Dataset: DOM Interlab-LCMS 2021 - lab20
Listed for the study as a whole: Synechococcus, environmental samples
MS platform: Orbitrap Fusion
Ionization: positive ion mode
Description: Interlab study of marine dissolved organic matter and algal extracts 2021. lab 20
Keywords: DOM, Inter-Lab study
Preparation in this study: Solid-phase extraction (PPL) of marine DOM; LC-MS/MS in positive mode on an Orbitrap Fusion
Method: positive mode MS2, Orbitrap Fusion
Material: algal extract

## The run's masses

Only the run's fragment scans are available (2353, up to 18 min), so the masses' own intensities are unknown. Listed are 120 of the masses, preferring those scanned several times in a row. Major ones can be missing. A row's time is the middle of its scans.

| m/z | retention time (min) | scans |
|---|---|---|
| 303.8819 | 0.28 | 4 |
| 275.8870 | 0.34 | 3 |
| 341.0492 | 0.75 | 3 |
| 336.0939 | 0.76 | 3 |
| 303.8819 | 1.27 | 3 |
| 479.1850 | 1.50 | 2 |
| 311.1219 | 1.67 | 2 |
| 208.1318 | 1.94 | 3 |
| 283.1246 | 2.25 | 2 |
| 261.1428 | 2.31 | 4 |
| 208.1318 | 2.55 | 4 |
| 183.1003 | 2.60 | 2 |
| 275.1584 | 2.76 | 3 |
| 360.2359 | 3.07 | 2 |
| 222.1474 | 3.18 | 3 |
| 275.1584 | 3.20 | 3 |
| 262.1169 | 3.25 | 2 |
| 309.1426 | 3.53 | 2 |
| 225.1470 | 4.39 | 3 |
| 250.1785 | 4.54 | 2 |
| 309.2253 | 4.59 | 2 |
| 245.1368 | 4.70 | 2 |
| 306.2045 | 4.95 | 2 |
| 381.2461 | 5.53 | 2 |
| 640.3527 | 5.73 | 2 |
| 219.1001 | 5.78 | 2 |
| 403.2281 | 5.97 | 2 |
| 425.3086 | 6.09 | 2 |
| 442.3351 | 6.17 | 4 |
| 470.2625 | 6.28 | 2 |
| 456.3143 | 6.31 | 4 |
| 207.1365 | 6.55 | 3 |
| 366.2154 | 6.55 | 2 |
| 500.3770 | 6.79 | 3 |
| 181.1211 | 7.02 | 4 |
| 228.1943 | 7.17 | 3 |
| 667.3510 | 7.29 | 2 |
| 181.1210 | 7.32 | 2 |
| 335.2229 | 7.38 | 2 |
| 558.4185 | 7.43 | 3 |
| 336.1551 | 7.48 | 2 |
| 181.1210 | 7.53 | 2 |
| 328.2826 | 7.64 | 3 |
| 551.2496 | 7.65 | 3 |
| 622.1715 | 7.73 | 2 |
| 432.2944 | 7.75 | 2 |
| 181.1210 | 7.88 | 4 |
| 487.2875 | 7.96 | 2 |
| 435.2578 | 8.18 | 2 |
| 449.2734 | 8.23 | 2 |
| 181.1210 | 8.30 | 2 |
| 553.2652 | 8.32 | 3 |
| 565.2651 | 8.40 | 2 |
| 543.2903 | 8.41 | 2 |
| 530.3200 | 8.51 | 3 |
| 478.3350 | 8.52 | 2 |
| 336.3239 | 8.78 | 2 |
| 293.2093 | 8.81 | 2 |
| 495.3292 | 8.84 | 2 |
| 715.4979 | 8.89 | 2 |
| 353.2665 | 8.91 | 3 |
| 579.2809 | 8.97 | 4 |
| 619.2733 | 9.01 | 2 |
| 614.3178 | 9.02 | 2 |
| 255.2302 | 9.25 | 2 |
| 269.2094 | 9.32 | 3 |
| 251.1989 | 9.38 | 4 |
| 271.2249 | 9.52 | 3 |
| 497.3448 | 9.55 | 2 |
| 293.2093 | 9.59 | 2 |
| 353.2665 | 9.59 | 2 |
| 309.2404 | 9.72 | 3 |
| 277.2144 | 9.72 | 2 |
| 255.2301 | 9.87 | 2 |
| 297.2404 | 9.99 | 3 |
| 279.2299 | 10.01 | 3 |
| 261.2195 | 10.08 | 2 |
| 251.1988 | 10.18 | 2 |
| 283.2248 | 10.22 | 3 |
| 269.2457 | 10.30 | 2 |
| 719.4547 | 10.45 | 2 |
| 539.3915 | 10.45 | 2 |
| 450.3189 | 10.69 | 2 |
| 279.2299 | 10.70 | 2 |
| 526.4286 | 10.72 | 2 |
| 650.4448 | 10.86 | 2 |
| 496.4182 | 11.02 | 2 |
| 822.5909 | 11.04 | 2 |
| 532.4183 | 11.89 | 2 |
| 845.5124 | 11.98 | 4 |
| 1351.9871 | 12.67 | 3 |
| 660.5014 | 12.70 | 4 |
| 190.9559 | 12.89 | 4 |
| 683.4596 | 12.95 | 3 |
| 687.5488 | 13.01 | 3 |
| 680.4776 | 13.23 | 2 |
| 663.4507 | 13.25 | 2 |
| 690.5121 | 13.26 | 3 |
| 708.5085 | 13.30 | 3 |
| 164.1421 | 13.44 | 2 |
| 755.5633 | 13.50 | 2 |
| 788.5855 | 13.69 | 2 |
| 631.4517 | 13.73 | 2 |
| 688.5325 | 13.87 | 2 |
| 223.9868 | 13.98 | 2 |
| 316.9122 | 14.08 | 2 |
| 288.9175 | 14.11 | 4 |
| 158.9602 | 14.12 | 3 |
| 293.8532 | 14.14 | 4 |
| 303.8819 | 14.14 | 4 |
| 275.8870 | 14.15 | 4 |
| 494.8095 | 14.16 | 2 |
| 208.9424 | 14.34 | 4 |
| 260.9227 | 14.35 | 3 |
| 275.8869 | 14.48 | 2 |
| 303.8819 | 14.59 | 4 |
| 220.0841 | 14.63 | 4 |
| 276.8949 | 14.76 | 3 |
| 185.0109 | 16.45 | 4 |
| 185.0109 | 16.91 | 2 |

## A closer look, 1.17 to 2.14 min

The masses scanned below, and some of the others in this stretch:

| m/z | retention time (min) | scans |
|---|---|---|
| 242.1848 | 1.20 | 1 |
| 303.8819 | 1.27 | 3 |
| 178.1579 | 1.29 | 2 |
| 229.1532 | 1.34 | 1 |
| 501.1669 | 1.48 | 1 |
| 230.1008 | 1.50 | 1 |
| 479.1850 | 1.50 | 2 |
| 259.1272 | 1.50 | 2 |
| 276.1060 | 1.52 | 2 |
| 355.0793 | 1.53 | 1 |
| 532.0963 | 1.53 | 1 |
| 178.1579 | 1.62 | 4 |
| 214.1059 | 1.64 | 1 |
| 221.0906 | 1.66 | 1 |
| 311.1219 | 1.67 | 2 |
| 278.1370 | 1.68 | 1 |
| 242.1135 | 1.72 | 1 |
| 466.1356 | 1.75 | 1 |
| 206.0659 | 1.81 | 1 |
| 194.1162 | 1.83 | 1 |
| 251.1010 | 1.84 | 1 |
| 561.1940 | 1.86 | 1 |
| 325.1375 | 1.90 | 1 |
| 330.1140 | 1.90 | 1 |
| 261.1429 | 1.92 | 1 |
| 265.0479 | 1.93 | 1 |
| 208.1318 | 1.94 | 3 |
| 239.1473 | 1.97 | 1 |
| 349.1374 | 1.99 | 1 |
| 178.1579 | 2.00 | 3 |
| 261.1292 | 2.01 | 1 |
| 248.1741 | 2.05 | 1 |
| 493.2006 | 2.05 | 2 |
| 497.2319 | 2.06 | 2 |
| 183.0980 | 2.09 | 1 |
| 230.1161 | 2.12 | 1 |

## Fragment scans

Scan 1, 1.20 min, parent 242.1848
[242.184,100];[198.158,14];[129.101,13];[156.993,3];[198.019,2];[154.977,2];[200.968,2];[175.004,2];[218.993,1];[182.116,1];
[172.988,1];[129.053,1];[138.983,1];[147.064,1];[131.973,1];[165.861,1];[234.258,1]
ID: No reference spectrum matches. Formula candidates: C12H24N3O2+ 0.13. Fragments with one fitting formula: 129.101 C6H13N2O+.

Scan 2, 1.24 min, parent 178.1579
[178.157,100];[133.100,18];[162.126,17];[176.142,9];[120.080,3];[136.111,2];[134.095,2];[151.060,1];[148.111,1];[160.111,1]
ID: Ion C12H20N+, likely [M+H]+ of C12H19N; structure open. Class: Benzene and substituted derivatives.
Peak formulas, by exact mass:
- 120.080 C8H10N+ (C4H10 lost)
- 133.100 C10H13+ (C2H7N lost)
- 134.095 C9H12N+ (C3H8 lost)
- 136.111 C9H14N+ (C3H6 lost)
- 148.111 C10H14N+ (C2H6 lost)
- 162.126 C11H16N+ (CH4 lost)
- 178.157 C12H20N+ (precursor)
Candidates for C12H19N [M+H]+, with the chance of each:
- 2,6-Diisopropylaniline, CC(C)c1cccc(C(C)C)c1N, p=0.31
- not listed, p=0.69

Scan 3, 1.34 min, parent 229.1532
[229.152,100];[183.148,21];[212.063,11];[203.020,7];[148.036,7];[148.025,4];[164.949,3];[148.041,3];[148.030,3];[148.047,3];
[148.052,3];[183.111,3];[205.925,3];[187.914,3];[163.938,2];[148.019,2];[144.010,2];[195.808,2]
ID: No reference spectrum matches. Formula: undetermined. Precursor loses CH2O2 to 183.148, C2H6O to 183.111.

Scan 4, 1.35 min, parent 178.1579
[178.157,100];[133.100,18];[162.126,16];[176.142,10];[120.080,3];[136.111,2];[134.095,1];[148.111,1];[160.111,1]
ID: Ion C12H20N+, likely [M+H]+ of C12H19N; structure open. Class: Benzene and substituted derivatives.
Peak formulas, by exact mass:
- 120.080 C8H10N+ (C4H10 lost)
- 133.100 C10H13+ (C2H7N lost)
- 134.095 C9H12N+ (C3H8 lost)
- 136.111 C9H14N+ (C3H6 lost)
- 148.111 C10H14N+ (C2H6 lost)
- 162.126 C11H16N+ (CH4 lost)
- 178.157 C12H20N+ (precursor)
Candidates for C12H19N [M+H]+, with the chance of each:
- 2,6-Diisopropylaniline, CC(C)c1cccc(C(C)C)c1N, p=0.31
- not listed, p=0.69

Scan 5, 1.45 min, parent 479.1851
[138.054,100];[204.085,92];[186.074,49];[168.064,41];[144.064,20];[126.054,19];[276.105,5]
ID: [M+H-H2O]+ of C19H32N2O13; probably (NAG)(NAM)-None, CC(=O)NC1C(OC2C(CO)OC(O)C(NC(C)=O)C2OC(C)C(=O)O)OC(CO)C(O)C1O or a near isomer. Class: Organooxygen compounds.
Peak formulas, by exact mass:
- 126.054 C6H8NO2+
- 138.054 C7H8NO2+
- 144.064 C6H10NO3+
- 168.064 C8H10NO3+
- 186.074 C8H12NO4+
- 204.085 C8H14NO5+
- 276.105 C11H18NO7+
Candidates, with the chance of each:
- (NAG)(NAM)-None, CC(=O)NC1C(OC2C(CO)OC(O)C(NC(C)=O)C2OC(C)C(=O)O)OC(CO)C(O)C1O as [M+H-H2O]+, p=0.40
- (NAG)(anNAM)-None, CC(=O)NC1C(OC2C3COC(O3)C(NC(C)=O)C2OC(C)C(=O)O)OC(CO)C(O)C1O as [M+H]+, p=0.07
- beta-MurNAc-(1->4)-GlcpNAc, CC(=O)NC1C(O)OC(CO)C(OC2OC(CO)C(O)C(OC(C)C(=O)O)C2NC(C)=O)C1O as [M+H-H2O]+, p=0.07
- CC(=O)NC1C(OC(=O)C(C)OC2C(O)C(CO)OC(O)C2NC(C)=O)OC(CO)C(O)C1O as [M+H-H2O]+, p=0.03
- not listed, p=0.43

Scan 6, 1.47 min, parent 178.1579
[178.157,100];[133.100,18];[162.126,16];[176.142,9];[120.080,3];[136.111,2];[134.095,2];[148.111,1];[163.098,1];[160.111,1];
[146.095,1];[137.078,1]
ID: Ion C12H20N+, likely [M+H]+ of C12H19N; structure open. Class: Benzene and substituted derivatives.
Peak formulas, by exact mass:
- 120.080 C8H10N+ (C4H10 lost)
- 133.100 C10H13+ (C2H7N lost)
- 134.095 C9H12N+ (C3H8 lost)
- 136.111 C9H14N+ (C3H6 lost)
- 148.111 C10H14N+ (C2H6 lost)
- 162.126 C11H16N+ (CH4 lost)
- 178.157 C12H20N+ (precursor)
Candidates for C12H19N [M+H]+, with the chance of each:
- 2,6-Diisopropylaniline, CC(C)c1cccc(C(C)C)c1N, p=0.31
- not listed, p=0.69

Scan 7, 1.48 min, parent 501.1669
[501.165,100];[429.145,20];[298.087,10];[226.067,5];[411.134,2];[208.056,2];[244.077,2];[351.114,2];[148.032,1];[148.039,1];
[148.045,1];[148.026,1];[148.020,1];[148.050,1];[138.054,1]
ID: Likely (NAG)(anNAM)-None, CC(=O)NC1C(OC2C3COC(O3)C(NC(C)=O)C2OC(C)C(=O)O)OC(CO)C(O)C1O (C19H30N2O12, [M+Na]+).
Peak formulas, by exact mass:
- 208.056 C8H11NNaO4+
- 226.067 C8H13NNaO5+
- 244.077 C8H15NNaO6+
- 298.087 C11H17NNaO7+
- 351.114 C14H20N2NaO7+ (C5H10O5 lost)
- 411.134 C16H24N2NaO9+ (C3H6O3 lost)
- 429.145 C16H26N2NaO10+ (C3H4O2 lost)
- 501.165 C19H30N2NaO12+ (precursor)
Candidates for C19H30N2O12 [M+Na]+, with the chance of each:
- (NAG)(anNAM)-None, CC(=O)NC1C(OC2C3COC(O3)C(NC(C)=O)C2OC(C)C(=O)O)OC(CO)C(O)C1O, p=0.77
- not listed, p=0.23

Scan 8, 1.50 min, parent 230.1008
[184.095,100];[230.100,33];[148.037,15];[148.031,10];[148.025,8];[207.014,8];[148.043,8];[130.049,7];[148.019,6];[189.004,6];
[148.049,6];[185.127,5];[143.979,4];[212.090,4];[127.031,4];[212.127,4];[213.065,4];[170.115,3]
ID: Composition C10H16NO5+; not identified further. Class: Carboxylic acids and derivatives.
Peak formulas, by exact mass:
- 130.049 C5H8NO3+ (C5H8O2 lost)
- 184.095 C9H14NO3+ (CH2O2 lost)
- 212.090 C10H14NO4+ (H2O lost)
- 230.100 C10H16NO5+ (precursor)
Candidates for C10H15NO5 [M+H]+, with the chance of each:
- 2-(2-methylbut-2-enoylamino)pentanedioic acid, CC=C(C)C(=O)NC(CCC(=O)O)C(=O)O, p=0.08
- CC(C)C(C(=O)O)N1C(=O)CCC1C(=O)O (in silico), p=0.07
- CC(C)C(C(=O)O)N1CC(C(=O)O)CC1=O, p=0.06
- not listed, p=0.79

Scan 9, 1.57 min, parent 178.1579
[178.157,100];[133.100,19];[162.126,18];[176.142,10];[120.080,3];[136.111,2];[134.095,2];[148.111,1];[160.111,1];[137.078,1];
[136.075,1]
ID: Ion C12H20N+, likely [M+H]+ of C12H19N; structure open. Class: Benzene and substituted derivatives.
Peak formulas, by exact mass:
- 120.080 C8H10N+ (C4H10 lost)
- 133.100 C10H13+ (C2H7N lost)
- 134.095 C9H12N+ (C3H8 lost)
- 136.111 C9H14N+ (C3H6 lost)
- 148.111 C10H14N+ (C2H6 lost)
- 162.126 C11H16N+ (CH4 lost)
- 178.157 C12H20N+ (precursor)
Candidates for C12H19N [M+H]+, with the chance of each:
- 2,6-Diisopropylaniline, CC(C)c1cccc(C(C)C)c1N, p=0.31
- not listed, p=0.69

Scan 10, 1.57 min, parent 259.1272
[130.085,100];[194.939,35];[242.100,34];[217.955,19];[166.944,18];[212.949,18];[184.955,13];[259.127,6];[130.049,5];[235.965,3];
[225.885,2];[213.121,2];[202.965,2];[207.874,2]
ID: Ion C11H19N2O5+, likely [M+H]+ of C11H18N2O5; structure open. Class: Carboxylic acids and derivatives.
Peak formulas, by exact mass:
- 130.049 C5H8NO3+ (C6H11NO2 lost)
- 130.085 C6H12NO2+ (C5H7NO3 lost)
- 242.100 C11H16NO5+ (NH3 lost)
- 259.127 C11H19N2O5+ (precursor)

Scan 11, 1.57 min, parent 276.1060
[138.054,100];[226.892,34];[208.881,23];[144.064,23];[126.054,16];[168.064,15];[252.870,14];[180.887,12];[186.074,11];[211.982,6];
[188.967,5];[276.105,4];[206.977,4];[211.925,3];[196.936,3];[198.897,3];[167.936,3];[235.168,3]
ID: Best ion formula, uncertain: C11H18NO7+. May be an in-source fragment.
Peak formulas, by exact mass:
- 126.054 C6H8NO2+ (C5H10O5 lost)
- 138.054 C7H8NO2+ (C4H10O5 lost)
- 144.064 C6H10NO3+ (C5H8O4 lost)
- 168.064 C8H10NO3+ (C3H8O4 lost)
- 186.074 C8H12NO4+ (C3H6O3 lost)
- 276.105 C11H18NO7+ (precursor)

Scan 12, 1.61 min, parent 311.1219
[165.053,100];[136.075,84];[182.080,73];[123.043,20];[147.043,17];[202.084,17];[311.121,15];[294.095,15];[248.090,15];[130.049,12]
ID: C14H18N2O6, seen as [M+H]+. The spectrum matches Glutamyltyrosine, NC(CCC(O)=NC(Cc1ccc(O)cc1)C(=O)O)C(=O)O (MSI level 2). Stereochemistry is not determined. Class: Organic acids and derivatives / Carboxylic acids and derivatives.
Peak formulas, by exact mass:
- 123.043 C7H7O2+ (C7H12N2O4 lost)
- 130.049 C5H8NO3+ (C9H11NO3 lost)
- 136.075 C8H10NO+ tyrosine immonium
- 147.043 C9H7O2+ (C5H12N2O4 lost)
- 165.053 C9H9O3+ (C5H10N2O3 lost)
- 182.080 C9H12NO3+ (C5H7NO3 lost)
- 202.084 C12H12NO2+ (C2H7NO4 lost)
- 248.090 C13H14NO4+ (CH5NO2 lost)
- 294.095 C14H16NO6+ (NH3 lost)
- 311.121 C14H19N2O6+ (precursor)

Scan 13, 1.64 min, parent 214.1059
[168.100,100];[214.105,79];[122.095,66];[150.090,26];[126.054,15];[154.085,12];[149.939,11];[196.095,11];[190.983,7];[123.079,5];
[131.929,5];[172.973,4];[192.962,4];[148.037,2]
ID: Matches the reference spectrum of kainic acid. Formula C10H15NO4, ion [M+H]+, structure C=C(C)C1CNC(C(=O)O)C1CC(=O)O. Compound class: Organic acids and derivatives > Carboxylic acids and derivatives.
Peak formulas, by exact mass:
- 122.095 C8H12N+ (C2H4O4 lost)
- 123.079 C8H11O+ (C2H5NO3 lost)
- 126.054 C6H8NO2+ (C4H8O2 lost)
- 150.090 C9H12NO+ (CH2O2 + H2O lost)
- 154.085 C8H12NO2+ (C2H4O2 lost)
- 168.100 C9H14NO2+ (CH2O2 lost)
- 196.095 C10H14NO3+ (H2O lost)
- 214.105 C10H16NO4+ (precursor)

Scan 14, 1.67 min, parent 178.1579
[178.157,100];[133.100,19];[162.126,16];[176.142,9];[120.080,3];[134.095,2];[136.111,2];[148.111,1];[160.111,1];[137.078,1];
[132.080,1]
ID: Ion C12H20N+, likely [M+H]+ of C12H19N; structure open. Class: Benzene and substituted derivatives.
Peak formulas, by exact mass:
- 120.080 C8H10N+ (C4H10 lost)
- 133.100 C10H13+ (C2H7N lost)
- 134.095 C9H12N+ (C3H8 lost)
- 136.111 C9H14N+ (C3H6 lost)
- 148.111 C10H14N+ (C2H6 lost)
- 162.126 C11H16N+ (CH4 lost)
- 178.157 C12H20N+ (precursor)
Candidates for C12H19N [M+H]+, with the chance of each:
- 2,6-Diisopropylaniline, CC(C)c1cccc(C(C)C)c1N, p=0.31
- not listed, p=0.69

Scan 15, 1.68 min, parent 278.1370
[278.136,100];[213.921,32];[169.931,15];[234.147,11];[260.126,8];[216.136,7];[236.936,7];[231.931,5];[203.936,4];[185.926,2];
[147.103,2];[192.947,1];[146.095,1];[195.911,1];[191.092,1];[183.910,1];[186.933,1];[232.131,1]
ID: Best ion formula, uncertain: C15H20NO4+. This ion alone may not settle the call.

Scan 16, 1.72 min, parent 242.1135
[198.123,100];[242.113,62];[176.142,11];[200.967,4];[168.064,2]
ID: Best ion formula, uncertain: C13H17NNaO2+.
Peak formulas, by exact mass:
- 198.123 C12H17NNa+ (CO2 lost)
- 242.113 C13H17NNaO2+ (precursor)

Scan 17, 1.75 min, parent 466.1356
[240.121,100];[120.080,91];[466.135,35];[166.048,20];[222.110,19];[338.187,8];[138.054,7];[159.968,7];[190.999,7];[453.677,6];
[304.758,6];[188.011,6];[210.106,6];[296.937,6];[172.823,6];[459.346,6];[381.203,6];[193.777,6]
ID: Best ion formula, uncertain: C18H28NO11S+.
Peak formulas, by exact mass:
- 120.080 C8H10N+
- 138.054 C7H8NO2+
- 159.968 C4H2NO4S+
- 166.048 C8H8NO3+
- 190.999 C6H7O5S+
- 222.110 C12H16NO3+
- 240.121 C12H18NO4+
- 466.135 C18H28NO11S+ (precursor)
Candidates for C18H27NO11S [M+H]+, with the chance of each:
- NC(Cc1ccccc1)C(=O)OCC(O)COC1OC(CS(=O)(=O)O)C(O)C(O)C1O (in silico), p=0.14
- not listed, p=0.86

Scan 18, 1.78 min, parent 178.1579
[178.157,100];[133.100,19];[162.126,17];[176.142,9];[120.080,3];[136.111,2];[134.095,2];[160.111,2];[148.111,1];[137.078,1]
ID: Ion C12H20N+, likely [M+H]+ of C12H19N; structure open. Class: Benzene and substituted derivatives.
Peak formulas, by exact mass:
- 120.080 C8H10N+ (C4H10 lost)
- 133.100 C10H13+ (C2H7N lost)
- 134.095 C9H12N+ (C3H8 lost)
- 136.111 C9H14N+ (C3H6 lost)
- 148.111 C10H14N+ (C2H6 lost)
- 162.126 C11H16N+ (CH4 lost)
- 178.157 C12H20N+ (precursor)
Candidates for C12H19N [M+H]+, with the chance of each:
- 2,6-Diisopropylaniline, CC(C)c1cccc(C(C)C)c1N, p=0.31
- not listed, p=0.69

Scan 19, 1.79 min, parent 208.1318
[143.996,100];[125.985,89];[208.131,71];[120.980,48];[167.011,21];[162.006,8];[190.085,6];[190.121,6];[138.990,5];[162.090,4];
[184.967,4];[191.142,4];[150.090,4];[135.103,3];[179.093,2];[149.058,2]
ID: Best ion formula, uncertain: C12H18NO2+. May be an in-source fragment. Much of the strong signal is not assigned to this ion.

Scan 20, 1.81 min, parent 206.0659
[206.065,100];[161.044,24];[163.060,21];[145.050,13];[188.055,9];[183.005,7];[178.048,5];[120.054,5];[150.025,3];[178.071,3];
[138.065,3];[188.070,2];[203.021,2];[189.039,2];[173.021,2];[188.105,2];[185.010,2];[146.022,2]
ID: Ion C8H8N5O2+, likely [M+H]+ of C8H7N5O2; structure open. Class: Pteridines and derivatives.
Peak formulas, by exact mass:
- 120.054 C6H6N3+ (C2H2N2O2 lost)
- 138.065 C6H8N3O+ (C2N2O lost)
- 145.050 C7H5N4+ (CH3NO2 lost)
- 161.044 C7H5N4O+ (CH3NO lost)
- 163.060 C7H7N4O+ (HNCO lost)
- 178.071 C7H8N5O+ (CO lost)
- 188.055 C8H6N5O+ (H2O lost)
- 189.039 C8H5N4O2+ (NH3 lost)
- 206.065 C8H8N5O2+ (precursor)
Candidates for C8H7N5O2 [M+H]+, with the chance of each:
- 6-acetyl-2-amino-3H-pteridin-4-one, CC(=O)c1cnc2nc(N)[nH]c(=O)c2n1, p=0.28
- 7-acetyl-2-amino-3H-pteridin-4-one, CC(=O)c1cnc2c(=O)[nH]c(N)nc2n1, p=0.11
- fpreQ1, NC1=NC(=O)C2=C(CNC=O)C=NC2=N1, p=0.11
- not listed, p=0.50

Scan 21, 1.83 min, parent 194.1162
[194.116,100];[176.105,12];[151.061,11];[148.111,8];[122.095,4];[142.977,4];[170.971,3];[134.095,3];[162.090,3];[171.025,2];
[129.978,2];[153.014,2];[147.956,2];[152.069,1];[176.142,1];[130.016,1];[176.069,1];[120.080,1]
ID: Ion C11H16NO2+, likely [M+H]+ of C11H15NO2; structure open.
Peak formulas, by exact mass:
- 120.080 C8H10N+ (C3H6O2 lost)
- 122.095 C8H12N+ (C3H4O2 lost)
- 134.095 C9H12N+ (C2H4O2 lost)
- 148.111 C10H14N+ (CH2O2 lost)
- 151.061 C8H9NO2+•
- 152.069 C8H10NO2+ (C3H6 lost)
- 162.090 C10H12NO+ (CH4O lost)
- 176.105 C11H14NO+ (H2O lost)
- 194.116 C11H16NO2+ (precursor)

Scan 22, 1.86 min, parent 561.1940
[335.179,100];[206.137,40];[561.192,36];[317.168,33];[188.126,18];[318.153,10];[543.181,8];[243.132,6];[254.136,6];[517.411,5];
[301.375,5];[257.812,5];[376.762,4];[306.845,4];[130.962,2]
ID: Best ion formula, uncertain: C20H37N2O14S+.
Peak formulas, by exact mass:
- 188.126 C9H18NO3+
- 206.137 C9H20NO4+
- 243.132 C11H19N2O4+
- 254.136 C13H20NO4+
- 317.168 C14H25N2O6+
- 318.153 C14H24NO7+
- 335.179 C14H27N2O7+
- 543.181 C20H35N2O13S+ (H2O lost)
- 561.192 C20H37N2O14S+ (precursor)

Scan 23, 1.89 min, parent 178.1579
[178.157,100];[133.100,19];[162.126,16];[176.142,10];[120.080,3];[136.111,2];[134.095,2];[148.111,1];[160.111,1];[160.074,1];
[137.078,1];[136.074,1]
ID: Ion C12H20N+, likely [M+H]+ of C12H19N; structure open. Class: Benzene and substituted derivatives.
Peak formulas, by exact mass:
- 120.080 C8H10N+ (C4H10 lost)
- 133.100 C10H13+ (C2H7N lost)
- 134.095 C9H12N+ (C3H8 lost)
- 136.111 C9H14N+ (C3H6 lost)
- 148.111 C10H14N+ (C2H6 lost)
- 162.126 C11H16N+ (CH4 lost)
- 178.157 C12H20N+ (precursor)
Candidates for C12H19N [M+H]+, with the chance of each:
- 2,6-Diisopropylaniline, CC(C)c1cccc(C(C)C)c1N, p=0.31
- not listed, p=0.69

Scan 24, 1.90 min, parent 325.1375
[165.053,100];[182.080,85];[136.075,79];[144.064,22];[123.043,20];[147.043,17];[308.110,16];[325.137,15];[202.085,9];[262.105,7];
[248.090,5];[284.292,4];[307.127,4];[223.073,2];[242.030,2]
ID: Level 3: related to the [M+H]+ ion of Glutamyltyrosine, NC(CCC(O)=NC(Cc1ccc(O)cc1)C(=O)O)C(=O)O, with +CH2 (+14.0157 Da). 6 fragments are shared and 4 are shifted. Formula C15H20N2O6, [M+H]+. Suggests one more CH2 (methylated form or homolog). The link is tentative.
Peak formulas, by exact mass:
- 123.043 C7H7O2+
- 136.075 C8H10NO+ (C7H11NO5 lost)
- 144.064 C6H10NO3+ (C9H11NO3 lost)
- 147.043 C9H7O2+ (C6H14N2O4 lost)
- 165.053 C9H9O3+ (C6H12N2O3 lost)
- 182.080 C9H12NO3+ (C6H9NO3 lost)
- 202.085 C12H12NO2+ (C3H9NO4 lost)
- 248.090 C13H14NO4+ (C2H7NO2 lost)
- 262.105 C14H16NO4+ (CH5NO2 lost)
- 308.110 C15H18NO6+ (NH3 lost)
- 325.137 C15H21N2O6+ (precursor)

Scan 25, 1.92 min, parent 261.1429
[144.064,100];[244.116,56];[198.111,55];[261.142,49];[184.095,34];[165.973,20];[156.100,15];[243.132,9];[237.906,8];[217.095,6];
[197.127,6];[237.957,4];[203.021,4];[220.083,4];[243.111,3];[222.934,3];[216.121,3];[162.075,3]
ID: Ion C11H21N2O5+, likely [M+H]+ of C11H20N2O5; structure open. Class: Carboxylic acids and derivatives.
Peak formulas, by exact mass:
- 144.064 C6H10NO3+ (C5H11NO2 lost)
- 156.100 C8H14NO2+ (C3H7NO3 lost)
- 184.095 C9H14NO3+ (C2H7NO2 lost)
- 197.127 C10H17N2O2+ (CH2O2 + H2O lost)
- 198.111 C10H16NO3+ (CH5NO2 lost)
- 243.132 C11H19N2O4+ (H2O lost)
- 244.116 C11H18NO5+ (NH3 lost)
- 261.142 C11H21N2O5+ (precursor)

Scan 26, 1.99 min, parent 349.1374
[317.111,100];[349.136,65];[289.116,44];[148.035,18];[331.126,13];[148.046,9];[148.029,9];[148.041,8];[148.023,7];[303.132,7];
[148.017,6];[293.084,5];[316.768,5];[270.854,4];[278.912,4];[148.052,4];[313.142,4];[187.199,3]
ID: Ion C17H21N2O6+, likely [M+H]+ of C17H20N2O6; structure open.
Peak formulas, by exact mass:
- 289.116 C15H17N2O4+ (C2H4O2 lost)
- 303.132 C16H19N2O4+ (CH2O2 lost)
- 317.111 C16H17N2O5+ (CH4O lost)
- 331.126 C17H19N2O5+ (H2O lost)
- 349.136 C17H21N2O6+ (precursor)

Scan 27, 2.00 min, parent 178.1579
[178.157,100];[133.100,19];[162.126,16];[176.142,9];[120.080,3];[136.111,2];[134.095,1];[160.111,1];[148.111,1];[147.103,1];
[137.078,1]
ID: Ion C12H20N+, likely [M+H]+ of C12H19N; structure open. Class: Benzene and substituted derivatives.
Peak formulas, by exact mass:
- 120.080 C8H10N+ (C4H10 lost)
- 133.100 C10H13+ (C2H7N lost)
- 134.095 C9H12N+ (C3H8 lost)
- 136.111 C9H14N+ (C3H6 lost)
- 148.111 C10H14N+ (C2H6 lost)
- 162.126 C11H16N+ (CH4 lost)
- 178.157 C12H20N+ (precursor)
Candidates for C12H19N [M+H]+, with the chance of each:
- 2,6-Diisopropylaniline, CC(C)c1cccc(C(C)C)c1N, p=0.31
- not listed, p=0.69

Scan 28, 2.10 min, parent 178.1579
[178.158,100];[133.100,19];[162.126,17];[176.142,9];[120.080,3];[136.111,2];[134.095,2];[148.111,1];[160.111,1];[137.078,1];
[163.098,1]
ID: Ion C12H20N+, likely [M+H]+ of C12H19N; structure open. Class: Benzene and substituted derivatives.
Peak formulas, by exact mass:
- 120.080 C8H10N+ (C4H10 lost)
- 133.100 C10H13+ (C2H7N lost)
- 134.095 C9H12N+ (C3H8 lost)
- 136.111 C9H14N+ (C3H6 lost)
- 148.111 C10H14N+ (C2H6 lost)
- 162.126 C11H16N+ (CH4 lost)
- 178.158 C12H20N+ (precursor)
Candidates for C12H19N [M+H]+, with the chance of each:
- 2,6-Diisopropylaniline, CC(C)c1cccc(C(C)C)c1N, p=0.31
- not listed, p=0.69

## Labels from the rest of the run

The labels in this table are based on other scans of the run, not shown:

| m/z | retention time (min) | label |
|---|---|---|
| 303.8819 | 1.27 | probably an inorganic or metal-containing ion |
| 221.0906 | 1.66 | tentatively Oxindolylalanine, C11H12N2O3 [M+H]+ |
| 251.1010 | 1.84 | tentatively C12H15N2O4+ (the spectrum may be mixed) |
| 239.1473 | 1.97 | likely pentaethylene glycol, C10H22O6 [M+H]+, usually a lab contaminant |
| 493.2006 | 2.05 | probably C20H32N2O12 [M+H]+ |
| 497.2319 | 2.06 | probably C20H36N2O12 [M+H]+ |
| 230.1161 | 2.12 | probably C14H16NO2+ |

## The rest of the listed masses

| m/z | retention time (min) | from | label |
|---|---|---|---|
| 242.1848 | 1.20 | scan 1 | unknown |
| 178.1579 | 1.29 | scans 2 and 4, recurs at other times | probably C12H19N [M+H]+ (perhaps background, or a peak's tail) |
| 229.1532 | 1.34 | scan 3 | unknown |
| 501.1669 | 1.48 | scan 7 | likely (NAG)(anNAM)-None, C19H30N2O12 [M+Na]+ |
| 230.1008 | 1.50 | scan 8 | C10H16NO5+ |
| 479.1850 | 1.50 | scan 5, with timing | likely (NAG)(NAM)-None or an isomer, C19H32N2O13 [M+H-H2O]+, though it may just be [M+H]+ of the molecule that gives 501.1669 (likely (NAG)(anNAM)-None) |
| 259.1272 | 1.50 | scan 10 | probably C11H18N2O5 [M+H]+ |
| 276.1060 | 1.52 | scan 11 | tentatively C11H18NO7+ |
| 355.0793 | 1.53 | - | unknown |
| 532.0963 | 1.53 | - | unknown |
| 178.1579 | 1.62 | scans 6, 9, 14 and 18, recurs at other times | probably C12H19N [M+H]+ (perhaps background, or a peak's tail) |
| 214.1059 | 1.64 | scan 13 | putatively kainic acid, C10H15NO4 [M+H]+ |
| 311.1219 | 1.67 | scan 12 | putatively Glutamyltyrosine, C14H18N2O6 [M+H]+ |
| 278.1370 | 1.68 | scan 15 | tentatively C15H20NO4+ |
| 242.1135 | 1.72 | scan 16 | tentatively C13H17NNaO2+ |
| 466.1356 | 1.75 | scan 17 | tentatively C18H28NO11S+ |
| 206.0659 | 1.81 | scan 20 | probably C8H7N5O2 [M+H]+ |
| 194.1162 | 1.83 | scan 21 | probably C11H15NO2 [M+H]+ |
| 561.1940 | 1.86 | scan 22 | tentatively C20H37N2O14S+ |
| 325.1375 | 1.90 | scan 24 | probably C15H20N2O6 [M+H]+ |
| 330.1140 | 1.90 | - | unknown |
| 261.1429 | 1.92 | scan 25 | probably C11H20N2O5 [M+H]+ |
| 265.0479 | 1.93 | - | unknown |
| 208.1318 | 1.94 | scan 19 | tentatively C12H18NO2+ (the spectrum may be mixed) |
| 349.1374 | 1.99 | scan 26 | probably C17H20N2O6 [M+H]+ |
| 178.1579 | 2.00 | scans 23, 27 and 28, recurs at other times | probably C12H19N [M+H]+ (perhaps background, or a peak's tail) |
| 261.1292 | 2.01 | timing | probably [M+Na]+ of the molecule that gives 239.1473 (likely pentaethylene glycol), usually a lab contaminant |
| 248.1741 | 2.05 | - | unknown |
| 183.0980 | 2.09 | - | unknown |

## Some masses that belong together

- At 1.97 min, 2 masses probably come from one molecule, likely pentaethylene glycol (C10H22O6), usually a lab contaminant: 239.1473 [M+H]+ and 261.1292 [M+Na]+.